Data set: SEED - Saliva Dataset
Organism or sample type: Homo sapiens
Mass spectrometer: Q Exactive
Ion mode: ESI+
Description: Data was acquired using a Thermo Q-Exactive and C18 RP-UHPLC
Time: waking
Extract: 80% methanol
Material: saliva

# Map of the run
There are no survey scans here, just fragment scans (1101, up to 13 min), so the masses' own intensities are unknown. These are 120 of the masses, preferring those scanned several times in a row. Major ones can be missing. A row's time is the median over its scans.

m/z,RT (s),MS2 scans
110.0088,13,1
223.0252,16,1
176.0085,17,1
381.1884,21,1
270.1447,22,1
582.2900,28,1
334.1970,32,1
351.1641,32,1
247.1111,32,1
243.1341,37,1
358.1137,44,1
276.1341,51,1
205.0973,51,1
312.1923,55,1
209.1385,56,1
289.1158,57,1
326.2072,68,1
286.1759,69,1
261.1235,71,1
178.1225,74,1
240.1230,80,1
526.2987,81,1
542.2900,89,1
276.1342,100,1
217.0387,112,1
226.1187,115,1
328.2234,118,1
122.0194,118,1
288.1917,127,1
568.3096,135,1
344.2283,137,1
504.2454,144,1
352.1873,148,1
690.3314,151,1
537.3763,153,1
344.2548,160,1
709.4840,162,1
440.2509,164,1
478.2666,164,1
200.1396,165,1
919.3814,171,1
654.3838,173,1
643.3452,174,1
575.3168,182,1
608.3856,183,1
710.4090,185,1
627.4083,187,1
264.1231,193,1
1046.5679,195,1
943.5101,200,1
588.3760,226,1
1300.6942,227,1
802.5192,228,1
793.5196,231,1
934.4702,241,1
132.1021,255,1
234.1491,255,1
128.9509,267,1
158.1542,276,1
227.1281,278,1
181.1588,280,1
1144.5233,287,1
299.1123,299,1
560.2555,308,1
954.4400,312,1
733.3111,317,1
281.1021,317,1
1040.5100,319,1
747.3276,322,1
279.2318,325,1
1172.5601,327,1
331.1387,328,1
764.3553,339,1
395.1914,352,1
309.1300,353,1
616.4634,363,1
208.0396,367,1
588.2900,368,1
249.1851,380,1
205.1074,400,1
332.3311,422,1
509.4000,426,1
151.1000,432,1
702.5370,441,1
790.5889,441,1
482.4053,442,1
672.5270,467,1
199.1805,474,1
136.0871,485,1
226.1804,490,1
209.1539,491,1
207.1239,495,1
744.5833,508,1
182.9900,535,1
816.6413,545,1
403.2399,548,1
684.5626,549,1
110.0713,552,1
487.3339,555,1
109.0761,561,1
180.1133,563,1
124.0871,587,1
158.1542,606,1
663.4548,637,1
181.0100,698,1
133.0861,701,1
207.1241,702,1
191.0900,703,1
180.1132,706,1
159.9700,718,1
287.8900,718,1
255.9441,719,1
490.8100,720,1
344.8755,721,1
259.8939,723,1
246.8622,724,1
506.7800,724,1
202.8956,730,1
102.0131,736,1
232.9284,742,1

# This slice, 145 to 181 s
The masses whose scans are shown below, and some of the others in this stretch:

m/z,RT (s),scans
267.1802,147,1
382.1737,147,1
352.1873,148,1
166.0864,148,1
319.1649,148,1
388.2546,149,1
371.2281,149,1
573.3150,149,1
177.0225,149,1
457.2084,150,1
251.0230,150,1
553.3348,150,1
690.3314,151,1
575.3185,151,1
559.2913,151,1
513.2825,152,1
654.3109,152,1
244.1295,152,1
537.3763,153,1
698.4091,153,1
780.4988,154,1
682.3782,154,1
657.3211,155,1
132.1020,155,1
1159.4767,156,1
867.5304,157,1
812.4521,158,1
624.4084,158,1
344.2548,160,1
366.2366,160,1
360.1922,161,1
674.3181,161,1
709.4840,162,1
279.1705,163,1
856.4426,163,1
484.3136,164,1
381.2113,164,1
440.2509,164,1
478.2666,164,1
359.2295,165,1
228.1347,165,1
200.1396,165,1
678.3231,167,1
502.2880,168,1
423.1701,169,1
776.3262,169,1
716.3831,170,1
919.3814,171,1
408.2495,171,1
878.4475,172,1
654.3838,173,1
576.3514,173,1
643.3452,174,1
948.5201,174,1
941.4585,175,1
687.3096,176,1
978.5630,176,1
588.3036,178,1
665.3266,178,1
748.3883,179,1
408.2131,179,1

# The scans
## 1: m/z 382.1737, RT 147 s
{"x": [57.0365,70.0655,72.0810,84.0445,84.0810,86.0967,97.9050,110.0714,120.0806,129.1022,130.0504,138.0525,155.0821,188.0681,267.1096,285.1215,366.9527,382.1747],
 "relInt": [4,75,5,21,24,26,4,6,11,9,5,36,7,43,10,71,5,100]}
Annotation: [M+Na]+ of C19H25N3O4; probably Phe-Pro-Pro, NC(Cc1ccccc1)C(=O)N1CCCC1C(=O)N1CCCC1C(=O)O or a near isomer. Estimated probability 0.72.
Peak formulas, by exact mass: 70.0655: C4H8N+; 72.0810: C4H10N+; 84.0445: C4H6NO+; 84.0810: C5H10N+; 86.0967: C5H12N+; 110.0714: C5H8N3+; 120.0806: C8H10N+; 129.1022: C6H13N2O+; 130.0504: C5H8NO3+; 138.0525: C5H9NNaO2+; 155.0821: C7H11N2O2+; 188.0681: C9H11NNaO2+; 267.1096: C14H16N2NaO2+; 285.1215: C14H18N2NaO3+ loss of C5H7NO; 382.1747: precursor

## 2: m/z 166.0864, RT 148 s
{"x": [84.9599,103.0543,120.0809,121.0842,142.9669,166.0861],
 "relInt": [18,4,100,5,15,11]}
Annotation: Composition C9H12NO2+; not identified further. Estimated probability 1.00. Likely class: Carboxylic acids and derivatives. Possibly formed in the source.
Peak formulas, by exact mass: 103.0543: C8H7+ loss of CH5NO2; 120.0809: C8H10N+ loss of CH2O2; 166.0861: precursor

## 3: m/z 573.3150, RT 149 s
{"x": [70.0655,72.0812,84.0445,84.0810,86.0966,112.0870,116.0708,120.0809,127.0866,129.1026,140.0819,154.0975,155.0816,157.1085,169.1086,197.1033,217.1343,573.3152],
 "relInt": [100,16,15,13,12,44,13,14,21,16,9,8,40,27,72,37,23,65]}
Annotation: [M+H]+ of C27H40N8O6; a weak lead is NC(N)=NCCCC(N)C(=O)NCC(=O)N1CCCC1C(=O)NC(Cc1ccccc1)C(=O)N1CCCC1C(=O)O or something close to it. Estimated probability 0.51.
Peak formulas, by exact mass: 70.0655: C4H8N+; 72.0812: C4H10N+; 84.0445: C4H6NO+; 84.0810: C5H10N+; 86.0966: C5H12N+; 112.0870: C5H10N3+; 116.0708: C5H10NO2+; 120.0809: C8H10N+; 127.0866: C6H11N2O+; 129.1026: C6H13N2O+; 140.0819: C6H10N3O+; 154.0975: C7H12N3O+; 155.0816: C7H11N2O2+; 157.1085: C6H13N4O+; 169.1086: C7H13N4O+; 197.1033: C8H13N4O2+; 217.1343: C13H17N2O+; 573.3152: precursor

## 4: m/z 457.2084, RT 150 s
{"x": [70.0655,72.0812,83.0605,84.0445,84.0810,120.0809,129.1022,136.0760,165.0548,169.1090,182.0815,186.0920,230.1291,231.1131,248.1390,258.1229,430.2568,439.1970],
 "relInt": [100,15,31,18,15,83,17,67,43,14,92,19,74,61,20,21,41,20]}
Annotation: [M+H]+ of C23H28N4O6; probably Gln-Phe-Tyr, NC(=O)CCC(N)C(=O)NC(Cc1ccccc1)C(=O)NC(Cc1ccc(O)cc1)C(=O)O or a near isomer. Estimated probability 0.73.
Peak formulas, by exact mass: 70.0655: C4H8N+; 72.0812: C4H10N+; 83.0605: C4H7N2+; 84.0445: C4H6NO+; 84.0810: C5H10N+; 120.0809: C8H10N+; 129.1022: C6H13N2O+; 136.0760: C8H10NO+; 165.0548: C9H9O3+; 169.1090: C7H13N4O+; 182.0815: C9H12NO3+; 186.0920: C12H12NO+; 230.1291: C13H16N3O+; 231.1131: C13H15N2O2+; 248.1390: C13H18N3O2+; 439.1970: C23H27N4O5+ loss of H2O

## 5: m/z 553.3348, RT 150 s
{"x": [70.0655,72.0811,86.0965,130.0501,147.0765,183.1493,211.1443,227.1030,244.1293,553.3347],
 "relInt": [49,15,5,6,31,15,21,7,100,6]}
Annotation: [M+H]+ of C26H44N6O7; a weak lead is CC(C)CC(N)C(=O)N1CCCC1C(=O)NC(C(=O)N1CCCC1C(=O)NC(CCC(N)=O)C(=O)O)C(C)C or something close to it. Estimated probability 0.55.
Peak formulas, by exact mass: 70.0655: C4H8N+; 72.0811: C4H10N+; 86.0965: C5H12N+; 130.0501: C5H8NO3+; 147.0765: C5H11N2O3+; 183.1493: C10H19N2O+; 211.1443: C11H19N2O2+; 227.1030: C10H15N2O4+; 244.1293: C10H18N3O4+; 553.3347: precursor

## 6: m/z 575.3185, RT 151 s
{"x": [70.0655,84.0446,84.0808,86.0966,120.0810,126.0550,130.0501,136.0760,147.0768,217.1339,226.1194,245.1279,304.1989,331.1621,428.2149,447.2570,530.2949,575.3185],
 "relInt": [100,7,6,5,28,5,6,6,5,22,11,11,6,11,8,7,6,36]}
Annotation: Comes out with scan 5, and the two masses fit one molecule, C26H44N6O7, as [M+H]+ there and [M+Na]+ here. Without that clue: Small ions: 147.0768 C5H11N2O3+, 136.0760 C8H10NO+, 130.0501 C5H8NO3+, 126.0550 C6H8NO2+, 120.0810 C8H10N+, 86.0966 C5H12N+, 84.0808 C5H10N+, 84.0446 C4H6NO+, 70.0655 C4H8N+. Ranked ion formulas (unconfirmed): C28H43N6O7+, score 0.15.

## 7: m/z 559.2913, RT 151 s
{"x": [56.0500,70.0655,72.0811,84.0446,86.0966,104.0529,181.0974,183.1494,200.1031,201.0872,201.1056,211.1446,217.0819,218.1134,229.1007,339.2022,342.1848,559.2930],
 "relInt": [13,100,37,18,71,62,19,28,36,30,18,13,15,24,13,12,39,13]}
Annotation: [M+H]+ of C24H42N6O7S; a weak lead is CCC(C)C(NC(=O)C1CCCN1C(=O)C(N)CCSC)C(=O)NC(CCC(N)=O)C(=O)NC(C)C(=O)O or something close to it. Estimated probability 0.52. Likely class: Polypeptides.
Ranked candidates for C24H42N6O7S [M+H]+: CCC(C)C(NC(=O)C1CCCN1C(=O)C(N)CCSC)C(=O)NC(CCC(N)=O)C(=O)NC(C)C(=O)O, p=28%; not listed, p=72%
Peak formulas, by exact mass: 56.0500: C3H6N+; 70.0655: C4H8N+; 72.0811: C4H10N+; 84.0446: C4H6NO+; 86.0966: C5H12N+; 104.0529: C4H10NS+; 181.0974: C9H13N2O2+; 183.1494: C10H19N2O+; 200.1031: C8H14N3O3+; 201.0872: C8H13N2O4+; 211.1446: C11H19N2O2+; 217.0819: C8H13N2O5+; 218.1134: C8H16N3O4+; 339.2022: C16H27N4O4+; 342.1848: C16H28N3O3S+; 559.2930: precursor

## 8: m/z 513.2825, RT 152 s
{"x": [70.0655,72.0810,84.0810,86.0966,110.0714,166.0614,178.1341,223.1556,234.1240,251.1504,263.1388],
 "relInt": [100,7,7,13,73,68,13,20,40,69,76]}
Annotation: [M+H]+ of C26H36N6O5; a weak lead is Angiotensin I/II (5-8), CCC(C)C(N)C(=O)NC(Cc1cnc[nH]1)C(=O)N1CCCC1C(=O)NC(Cc1ccccc1)C(=O)O or something close to it. Estimated probability 0.53. Likely class: Polypeptides.
Peak formulas, by exact mass: 70.0655: C4H8N+; 72.0810: C4H10N+; 84.0810: C5H10N+; 86.0966: C5H12N+; 110.0714: C5H8N3+; 166.0614: C7H8N3O2+; 178.1341: C10H16N3+; 223.1556: C11H19N4O+; 234.1240: C12H16N3O2+; 251.1504: C12H19N4O2+; 263.1388: C14H19N2O3+

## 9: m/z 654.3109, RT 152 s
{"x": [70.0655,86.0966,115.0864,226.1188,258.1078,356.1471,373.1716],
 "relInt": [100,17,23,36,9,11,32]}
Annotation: Small ions: 115.0864 C5H11N2O+, 86.0966 C5H12N+, 70.0655 C4H8N+.

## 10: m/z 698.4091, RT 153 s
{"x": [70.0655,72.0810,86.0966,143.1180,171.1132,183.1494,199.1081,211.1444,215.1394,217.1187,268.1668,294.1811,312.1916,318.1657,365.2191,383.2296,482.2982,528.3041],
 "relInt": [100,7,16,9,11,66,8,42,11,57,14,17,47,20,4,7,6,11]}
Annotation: Ion C32H56N7O10+, likely [M+H]+ of C32H55N7O10; structure open. Estimated probability 0.84.
Peak formulas, by exact mass: 70.0655: C4H8N+; 72.0810: C4H10N+; 86.0966: C5H12N+; 143.1180: C7H15N2O+; 171.1132: C8H15N2O2+; 183.1494: C10H19N2O+; 199.1081: C9H15N2O3+; 211.1444: C11H19N2O2+; 215.1394: C10H19N2O3+; 217.1187: C9H17N2O4+; 268.1668: C13H22N3O3+; 294.1811: C15H24N3O3+; 312.1916: C15H26N3O4+; 318.1657: C13H24N3O6+; 365.2191: C18H29N4O4+; 528.3041: C24H42N5O8+

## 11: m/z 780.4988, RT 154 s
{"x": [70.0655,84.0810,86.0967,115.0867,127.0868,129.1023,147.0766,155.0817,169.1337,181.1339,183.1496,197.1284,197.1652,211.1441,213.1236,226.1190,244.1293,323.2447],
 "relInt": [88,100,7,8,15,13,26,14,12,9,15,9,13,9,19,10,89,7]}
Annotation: Small ions: 169.1337 C9H17N2O+, 155.0817 C7H11N2O2+, 147.0766 C5H11N2O3+, 129.1023 C6H13N2O+, 127.0868 C6H11N2O+, 115.0867 C5H11N2O+, 86.0967 C5H12N+, 84.0810 C5H10N+, 70.0655 C4H8N+.

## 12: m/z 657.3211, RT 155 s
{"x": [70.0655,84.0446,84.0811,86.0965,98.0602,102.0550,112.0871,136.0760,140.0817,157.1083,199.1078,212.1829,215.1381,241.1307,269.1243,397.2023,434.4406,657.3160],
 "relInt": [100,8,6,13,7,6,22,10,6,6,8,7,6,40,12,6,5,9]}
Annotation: Small ions: 157.1083 C6H13N4O+, 140.0817 C6H10N3O+, 136.0760 C8H10NO+, 112.0871 C5H10N3+, 102.0550 C4H8NO2+, 98.0602 C5H8NO+, 86.0965 C5H12N+, 84.0811 C5H10N+, 84.0446 C4H6NO+, 70.0655 C4H8N+.

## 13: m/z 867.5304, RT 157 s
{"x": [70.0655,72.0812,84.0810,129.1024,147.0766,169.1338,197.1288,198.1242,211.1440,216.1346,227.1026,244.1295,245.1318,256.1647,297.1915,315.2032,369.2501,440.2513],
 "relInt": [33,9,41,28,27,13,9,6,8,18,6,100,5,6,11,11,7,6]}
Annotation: Small ions: 169.1338 C9H17N2O+, 147.0766 C5H11N2O3+, 129.1024 C6H13N2O+, 84.0810 C5H10N+, 72.0812 C4H10N+, 70.0655 C4H8N+.

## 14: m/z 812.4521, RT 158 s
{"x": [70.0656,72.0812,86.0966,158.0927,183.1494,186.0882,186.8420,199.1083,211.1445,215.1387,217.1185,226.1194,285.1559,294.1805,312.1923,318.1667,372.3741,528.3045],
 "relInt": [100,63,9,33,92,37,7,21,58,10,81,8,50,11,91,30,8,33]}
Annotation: Ion formula probably C36H62N9O12+. Estimated probability 0.74.
Peak formulas, by exact mass: 70.0656: C4H8N+; 72.0812: C4H10N+; 86.0966: C5H12N+; 158.0927: C6H12N3O2+; 183.1494: C10H19N2O+; 186.0882: C7H12N3O3+; 199.1083: C9H15N2O3+; 211.1445: C11H19N2O2+; 215.1387: C10H19N2O3+; 217.1185: C9H17N2O4+; 226.1194: C10H16N3O3+

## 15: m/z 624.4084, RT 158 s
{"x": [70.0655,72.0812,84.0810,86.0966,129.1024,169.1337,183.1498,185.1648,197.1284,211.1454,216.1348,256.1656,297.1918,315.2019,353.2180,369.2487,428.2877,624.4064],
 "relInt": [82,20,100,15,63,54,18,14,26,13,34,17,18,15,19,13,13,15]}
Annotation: Ion C30H54N7O7+, likely [M+H]+ of C30H53N7O7; structure open. Estimated probability 0.74.
Peak formulas, by exact mass: 70.0655: C4H8N+; 72.0812: C4H10N+; 84.0810: C5H10N+; 86.0966: C5H12N+; 129.1024: C6H13N2O+; 169.1337: C9H17N2O+; 183.1498: C10H19N2O+; 185.1648: C10H21N2O+; 197.1284: C10H17N2O2+; 216.1348: C9H18N3O3+; 256.1656: C12H22N3O3+; 353.2180: C17H29N4O4+; 428.2877: C20H38N5O5+; 624.4064: precursor

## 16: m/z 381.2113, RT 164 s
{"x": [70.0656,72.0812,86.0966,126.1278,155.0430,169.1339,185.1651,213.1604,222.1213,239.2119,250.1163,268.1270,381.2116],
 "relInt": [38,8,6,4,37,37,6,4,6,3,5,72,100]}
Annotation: Ion formula probably C16H30N4NaO5+. Estimated probability 0.72.
Peak formulas, by exact mass: 70.0656: C4H8N+; 72.0812: C4H10N+; 86.0966: C5H12N+; 126.1278: C8H16N+; 155.0430: C4H8N2NaO3+; 169.1339: C9H17N2O+; 185.1651: C10H21N2O+; 213.1604: C11H21N2O2+; 222.1213: C9H17N3NaO2+; 239.2119: C14H27N2O+; 250.1163: C10H17N3NaO3+; 268.1270: C10H19N3NaO4+; 381.2116: precursor

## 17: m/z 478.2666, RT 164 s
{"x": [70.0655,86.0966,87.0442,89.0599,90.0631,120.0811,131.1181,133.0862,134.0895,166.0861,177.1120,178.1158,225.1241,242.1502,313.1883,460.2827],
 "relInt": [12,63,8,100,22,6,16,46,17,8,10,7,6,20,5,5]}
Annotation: Small ions: 133.0862 C6H13O3+, 131.1181 C6H15N2O+, 120.0811 C8H10N+, 89.0599 C4H9O2+, 87.0442 C4H7O2+, 86.0966 C5H12N+, 70.0655 C4H8N+.

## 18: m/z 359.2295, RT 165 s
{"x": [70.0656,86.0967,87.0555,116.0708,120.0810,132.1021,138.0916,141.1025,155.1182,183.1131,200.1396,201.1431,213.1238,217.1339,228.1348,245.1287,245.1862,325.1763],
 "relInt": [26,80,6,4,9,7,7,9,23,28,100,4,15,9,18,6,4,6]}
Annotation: [M+H]+ of C16H30N4O5; a weak lead is Asn-Leu-Ile, CCC(C)C(NC(=O)C(CC(C)C)NC(=O)C(N)CC(N)=O)C(=O)O or something close to it. Estimated probability 0.52.
Peak formulas, by exact mass: 70.0656: C4H8N+; 86.0967: C5H12N+; 87.0555: C3H7N2O+; 116.0708: C5H10NO2+; 120.0810: C8H10N+; 132.1021: C6H14NO2+; 138.0916: C8H12NO+; 141.1025: C7H13N2O+; 155.1182: C8H15N2O+; 183.1131: C9H15N2O2+; 200.1396: C9H18N3O2+; 213.1238: C10H17N2O3+; 217.1339: C13H17N2O+; 228.1348: C10H18N3O3+; 245.1287: C14H17N2O2+; 245.1862: C12H25N2O3+

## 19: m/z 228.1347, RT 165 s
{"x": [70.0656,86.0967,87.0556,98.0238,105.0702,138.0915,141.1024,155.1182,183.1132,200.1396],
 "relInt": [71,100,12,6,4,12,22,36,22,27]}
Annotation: Ion formula probably C10H18N3O3+. The call may need more than this one scan. Estimated probability 0.83.
Peak formulas, by exact mass: 70.0656: C4H8N+; 86.0967: C5H12N+; 87.0556: C3H7N2O+; 98.0238: C4H4NO2+; 105.0702: C8H9+; 138.0915: C8H12NO+ loss of C2H6N2O2; 141.1024: C7H13N2O+ loss of C3H5NO2; 155.1182: C8H15N2O+ loss of C2H3NO2; 183.1132: C9H15N2O2+ loss of CH3NO; 200.1396: C9H18N3O2+ loss of CO

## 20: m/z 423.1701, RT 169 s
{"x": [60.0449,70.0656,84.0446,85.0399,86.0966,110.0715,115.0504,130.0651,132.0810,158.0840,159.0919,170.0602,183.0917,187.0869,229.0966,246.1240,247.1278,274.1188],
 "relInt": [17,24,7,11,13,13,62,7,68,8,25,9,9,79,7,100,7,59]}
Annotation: [M+H]+ of C19H26N4O5S; a weak lead is CSCCC(NC(=O)C(Cc1c[nH]c2ccccc12)NC(=O)C(N)CO)C(=O)O or something close to it. Estimated probability 0.52.
Ranked candidates for C19H26N4O5S [M+H]+: CSCCC(NC(=O)C(Cc1c[nH]c2ccccc12)NC(=O)C(N)CO)C(=O)O, p=42%; not listed, p=58%
Peak formulas, by exact mass: 60.0449: C2H6NO+; 70.0656: C4H8N+; 84.0446: C4H6NO+; 85.0399: C3H5N2O+; 86.0966: C5H12N+; 110.0715: C5H8N3+; 115.0504: C4H7N2O2+; 130.0651: C9H8N+; 132.0810: C9H10N+; 159.0919: C10H11N2+; 187.0869: C11H11N2O+; 246.1240: C13H16N3O2+; 274.1188: C14H16N3O3+

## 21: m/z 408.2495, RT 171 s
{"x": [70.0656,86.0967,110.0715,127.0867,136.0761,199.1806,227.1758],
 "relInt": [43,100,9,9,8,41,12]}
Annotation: [M+H]+ of C21H33N3O5; a weak lead is Leu-Ile-Tyr, CCC(C)C(NC(=O)C(N)CC(C)C)C(=O)NC(Cc1ccc(O)cc1)C(=O)O or something close to it. Estimated probability 0.52.
Ranked candidates for C21H33N3O5 [M+H]+: Leu-Ile-Tyr, CCC(C)C(NC(=O)C(N)CC(C)C)C(=O)NC(Cc1ccc(O)cc1)C(=O)O, p=5%; Leu-Leu-Tyr, CC(C)CC(N)C(=O)NC(CC(C)C)C(=O)NC(Cc1ccc(O)cc1)C(=O)O, p=5%; Ile-Ile-Tyr, CCC(C)C(N)C(=O)NC(C(=O)NC(Cc1ccc(O)cc1)C(=O)O)C(C)CC, p=3%; Ile-Leu-Tyr, CCC(C)C(N)C(=O)NC(CC(C)C)C(=O)NC(Cc1ccc(O)cc1)C(=O)O, p=3%; not listed, p=84%
Peak formulas, by exact mass: 70.0656: C4H8N+; 86.0967: C5H12N+; 110.0715: C5H8N3+; 127.0867: C6H11N2O+; 136.0761: C8H10NO+; 199.1806: C11H23N2O+; 227.1758: C12H23N2O2+

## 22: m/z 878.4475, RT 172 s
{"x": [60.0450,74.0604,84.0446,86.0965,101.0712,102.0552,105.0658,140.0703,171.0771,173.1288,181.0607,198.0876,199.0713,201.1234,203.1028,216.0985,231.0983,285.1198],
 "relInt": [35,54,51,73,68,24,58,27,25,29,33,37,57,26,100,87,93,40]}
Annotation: Small ions: 173.1288 C8H17N2O2+, 171.0771 C7H11N2O3+, 105.0658 C3H9N2O2+, 102.0552 C4H8NO2+, 101.0712 C4H9N2O+, 86.0965 C5H12N+, 84.0446 C4H6NO+, 74.0604 C3H8NO+, 60.0450 C2H6NO+.

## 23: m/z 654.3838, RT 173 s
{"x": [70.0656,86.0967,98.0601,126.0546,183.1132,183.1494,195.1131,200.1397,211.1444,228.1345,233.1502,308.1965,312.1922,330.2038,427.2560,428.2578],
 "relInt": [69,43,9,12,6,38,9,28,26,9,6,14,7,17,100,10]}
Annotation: [M+H]+ of C30H51N7O9; a weak lead is CCC(C)C(NC(=O)C(N)CC(N)=O)C(=O)N1CCCC1C(=O)N1CCCC1C(=O)NC(CC(C)C)C(=O)NC(C(=O)O)C(C)O or something close to it. Estimated probability 0.52. Likely class: Polypeptides.
Peak formulas, by exact mass: 70.0656: C4H8N+; 86.0967: C5H12N+; 98.0601: C5H8NO+; 126.0546: C6H8NO2+; 183.1132: C9H15N2O2+; 183.1494: C10H19N2O+; 195.1131: C10H15N2O2+; 200.1397: C9H18N3O2+; 211.1444: C11H19N2O2+; 228.1345: C10H18N3O3+; 233.1502: C10H21N2O4+; 308.1965: C16H26N3O3+; 312.1922: C15H26N3O4+; 427.2560: C20H35N4O6+

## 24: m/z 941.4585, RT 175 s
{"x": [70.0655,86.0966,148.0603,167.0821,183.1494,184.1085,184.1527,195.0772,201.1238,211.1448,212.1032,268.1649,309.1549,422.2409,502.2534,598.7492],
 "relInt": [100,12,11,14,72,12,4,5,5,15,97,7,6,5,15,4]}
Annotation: Ion C40H65N10O16+, likely [M+H]+ of C40H64N10O16; structure open. Estimated probability 0.78.
Peak formulas, by exact mass: 70.0655: C4H8N+; 86.0966: C5H12N+; 148.0603: C5H10NO4+; 167.0821: C8H11N2O2+; 183.1494: C10H19N2O+; 184.1085: C8H14N3O2+; 195.0772: C9H11N2O3+; 201.1238: C9H17N2O3+; 211.1448: C11H19N2O2+; 212.1032: C9H14N3O3+

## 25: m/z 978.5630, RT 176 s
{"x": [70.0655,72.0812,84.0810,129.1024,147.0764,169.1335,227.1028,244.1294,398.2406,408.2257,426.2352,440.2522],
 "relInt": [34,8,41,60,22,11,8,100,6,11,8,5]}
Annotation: Small ions: 169.1335 C9H17N2O+, 147.0764 C5H11N2O3+, 129.1024 C6H13N2O+, 84.0810 C5H10N+, 72.0812 C4H10N+, 70.0655 C4H8N+.

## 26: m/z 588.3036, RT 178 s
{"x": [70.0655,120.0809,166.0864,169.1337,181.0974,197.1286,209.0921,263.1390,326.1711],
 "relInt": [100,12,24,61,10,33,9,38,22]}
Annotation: [M+H]+ of C29H41N5O8; a weak lead is CC(C)C(NC(=O)C1CCCN1)C(=O)NC(CCC(=O)O)C(=O)N1CCCC1C(=O)NC(Cc1ccccc1)C(=O)O or something close to it. Estimated probability 0.52.
Ranked candidates for C29H41N5O8 [M+H]+: CC(C)C(NC(=O)C1CCCN1)C(=O)NC(CCC(=O)O)C(=O)N1CCCC1C(=O)NC(Cc1ccccc1)C(=O)O, p=39%; CC(C)C(N)C(=O)N1CCCC1C(=O)NC(CCC(=O)O)C(=O)N1CCCC1C(=O)NC(Cc1ccccc1)C(=O)O (in silico), p=6%; not listed, p=55%
Peak formulas, by exact mass: 70.0655: C4H8N+; 120.0809: C8H10N+; 166.0864: C9H12NO2+; 169.1337: C9H17N2O+; 181.0974: C9H13N2O2+; 197.1286: C10H17N2O2+; 209.0921: C10H13N2O3+; 263.1390: C14H19N2O3+; 326.1711: C15H24N3O5+

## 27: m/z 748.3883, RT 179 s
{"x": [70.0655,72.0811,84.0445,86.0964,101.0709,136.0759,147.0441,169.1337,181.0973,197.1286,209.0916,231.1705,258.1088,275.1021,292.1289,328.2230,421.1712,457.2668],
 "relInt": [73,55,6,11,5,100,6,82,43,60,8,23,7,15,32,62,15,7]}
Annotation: [M+H]+ of C35H53N7O11; a weak lead is CC(C)CC(NC(=O)C(NC(=O)C1CCCN1C(=O)C(CCC(=O)O)NC(=O)C(CCC(N)=O)NC(=O)C(N)Cc1ccc(O)cc1)C(C)C)C(=O)O or something close to it. Estimated probability 0.54.
Peak formulas, by exact mass: 70.0655: C4H8N+; 72.0811: C4H10N+; 84.0445: C4H6NO+; 86.0964: C5H12N+; 101.0709: C4H9N2O+; 136.0759: C8H10NO+; 147.0441: C9H7O2+; 169.1337: C9H17N2O+; 181.0973: C9H13N2O2+; 197.1286: C10H17N2O2+; 209.0916: C10H13N2O3+; 231.1705: C11H23N2O3+; 258.1088: C10H16N3O5+; 275.1021: C14H15N2O4+; 292.1289: C14H18N3O4+; 328.2230: C16H30N3O4+

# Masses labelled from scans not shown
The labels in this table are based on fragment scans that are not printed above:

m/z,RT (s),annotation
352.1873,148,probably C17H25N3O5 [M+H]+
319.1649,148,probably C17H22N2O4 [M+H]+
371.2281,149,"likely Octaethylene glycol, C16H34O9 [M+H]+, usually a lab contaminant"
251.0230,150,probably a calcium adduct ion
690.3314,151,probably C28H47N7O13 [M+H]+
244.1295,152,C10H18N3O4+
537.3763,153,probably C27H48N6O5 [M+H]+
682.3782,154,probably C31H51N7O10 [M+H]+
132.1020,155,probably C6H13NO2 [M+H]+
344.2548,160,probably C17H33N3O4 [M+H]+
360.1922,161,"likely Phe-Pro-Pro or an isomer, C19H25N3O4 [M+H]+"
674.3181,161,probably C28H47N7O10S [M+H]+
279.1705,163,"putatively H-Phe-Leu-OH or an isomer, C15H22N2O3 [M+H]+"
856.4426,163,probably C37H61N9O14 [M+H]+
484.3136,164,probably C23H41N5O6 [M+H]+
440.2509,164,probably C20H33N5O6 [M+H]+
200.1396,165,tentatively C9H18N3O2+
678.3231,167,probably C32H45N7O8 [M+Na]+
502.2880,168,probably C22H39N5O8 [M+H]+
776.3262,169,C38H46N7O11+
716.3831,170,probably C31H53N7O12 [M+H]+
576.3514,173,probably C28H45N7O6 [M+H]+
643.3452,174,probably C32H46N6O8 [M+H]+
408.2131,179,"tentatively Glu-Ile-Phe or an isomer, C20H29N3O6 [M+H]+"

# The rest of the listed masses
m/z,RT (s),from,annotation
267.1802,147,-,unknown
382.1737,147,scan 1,"likely Phe-Pro-Pro or an isomer, C19H25N3O4 [M+Na]+"
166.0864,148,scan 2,C9H12NO2+
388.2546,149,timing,"probably [M+NH4]+ of the molecule that gives 371.2281 (likely Octaethylene glycol), usually a lab contaminant"
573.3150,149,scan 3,"tentatively NC(N)=NCCCC(N)C(=O)NCC(=O)N1CCCC1C(=O)NC(Cc1ccccc1)C(=O)N1CCCC1C(=O)O or an isomer, C27H40N8O6 [M+H]+"
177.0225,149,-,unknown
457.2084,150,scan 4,"likely Gln-Phe-Tyr or an isomer, C23H28N4O6 [M+H]+"
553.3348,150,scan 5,"tentatively CC(C)CC(N)C(=O)N1CCCC1C(=O)NC(C(=O)N1CCCC1C(=O)NC(CCC(N)=O)C(=O)O)C(C)C or an isomer, C26H44N6O7 [M+H]+"
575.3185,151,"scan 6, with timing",probably [M+Na]+ of the molecule that gives 553.3348 (C26H44N6O7)
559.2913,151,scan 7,"tentatively CCC(C)C(NC(=O)C1CCCN1C(=O)C(N)CCSC)C(=O)NC(CCC(N)=O)C(=O)NC(C)C(=O)O or an isomer, C24H42N6O7S [M+H]+"
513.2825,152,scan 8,"tentatively Angiotensin I/II (5-8) or an isomer, C26H36N6O5 [M+H]+"
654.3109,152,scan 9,unknown
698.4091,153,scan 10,probably C32H55N7O10 [M+H]+
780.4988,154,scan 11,unknown
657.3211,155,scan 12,unknown
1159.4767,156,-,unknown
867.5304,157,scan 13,unknown
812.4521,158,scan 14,tentatively C36H62N9O12+
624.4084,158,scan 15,probably C30H53N7O7 [M+H]+
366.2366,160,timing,probably [M+Na]+ of the molecule that gives 344.2548 (C17H33N3O4)
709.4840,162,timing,probably [2M+Na]+ of the molecule that gives 344.2548 (C17H33N3O4)
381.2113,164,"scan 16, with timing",probably [M+Na]+ of the molecule that gives 359.2295 (tentatively Asn-Leu-Ile or an isomer)
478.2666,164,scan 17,unknown
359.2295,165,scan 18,"tentatively Asn-Leu-Ile or an isomer, C16H30N4O5 [M+H]+"
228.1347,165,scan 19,tentatively C10H18N3O3+
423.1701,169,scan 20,"tentatively CSCCC(NC(=O)C(Cc1c[nH]c2ccccc12)NC(=O)C(N)CO)C(=O)O or an isomer, C19H26N4O5S [M+H]+"
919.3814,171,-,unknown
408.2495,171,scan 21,"tentatively Leu-Ile-Tyr or an isomer, C21H33N3O5 [M+H]+"
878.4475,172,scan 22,unknown
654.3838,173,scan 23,"tentatively CCC(C)C(NC(=O)C(N)CC(N)=O)C(=O)N1CCCC1C(=O)N1CCCC1C(=O)NC(CC(C)C)C(=O)NC(C(=O)O)C(C)O or an isomer, C30H51N7O9 [M+H]+"
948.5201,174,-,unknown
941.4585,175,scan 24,probably C40H64N10O16 [M+H]+
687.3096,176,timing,probably [M+2Na-H]+ of the molecule that gives 643.3452 (C32H46N6O8)
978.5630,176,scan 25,unknown
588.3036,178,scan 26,"tentatively CC(C)C(NC(=O)C1CCCN1)C(=O)NC(CCC(=O)O)C(=O)N1CCCC1C(=O)NC(Cc1ccccc1)C(=O)O or an isomer, C29H41N5O8 [M+H]+"
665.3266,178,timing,probably [M+Na]+ of the molecule that gives 643.3452 (C32H46N6O8)
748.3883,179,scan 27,"tentatively CC(C)CC(NC(=O)C(NC(=O)C1CCCN1C(=O)C(CCC(=O)O)NC(=O)C(CCC(N)=O)NC(=O)C(N)Cc1ccc(O)cc1)C(C)C)C(=O)O or an isomer, C35H53N7O11 [M+H]+"

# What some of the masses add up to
- At 149 s, 2 masses probably come from one molecule, likely Octaethylene glycol (C16H34O9), usually a lab contaminant: 371.2281 [M+H]+ and 388.2546 [M+NH4]+.
- At 150 s, 2 masses probably come from one molecule, tentatively CC(C)CC(N)C(=O)N1CCCC1C(=O)NC(C(=O)N1CCCC1C(=O)NC(CCC(N)=O)C(=O)O)C(C)C or an isomer (C26H44N6O7): 553.3348 [M+H]+ and 575.3185 [M+Na]+.
- At 160 s, 3 masses probably come from one molecule, C17H33N3O4: 344.2548 [M+H]+, 366.2366 [M+Na]+ and 709.4840 [2M+Na]+.
- At 165 s, 2 masses probably come from one molecule, tentatively Asn-Leu-Ile or an isomer (C16H30N4O5): 359.2295 [M+H]+ and 381.2113 [M+Na]+.
- At 174 s, 3 masses probably come from one molecule, C32H46N6O8: 643.3452 [M+H]+, 665.3266 [M+Na]+ and 687.3096 [M+2Na-H]+.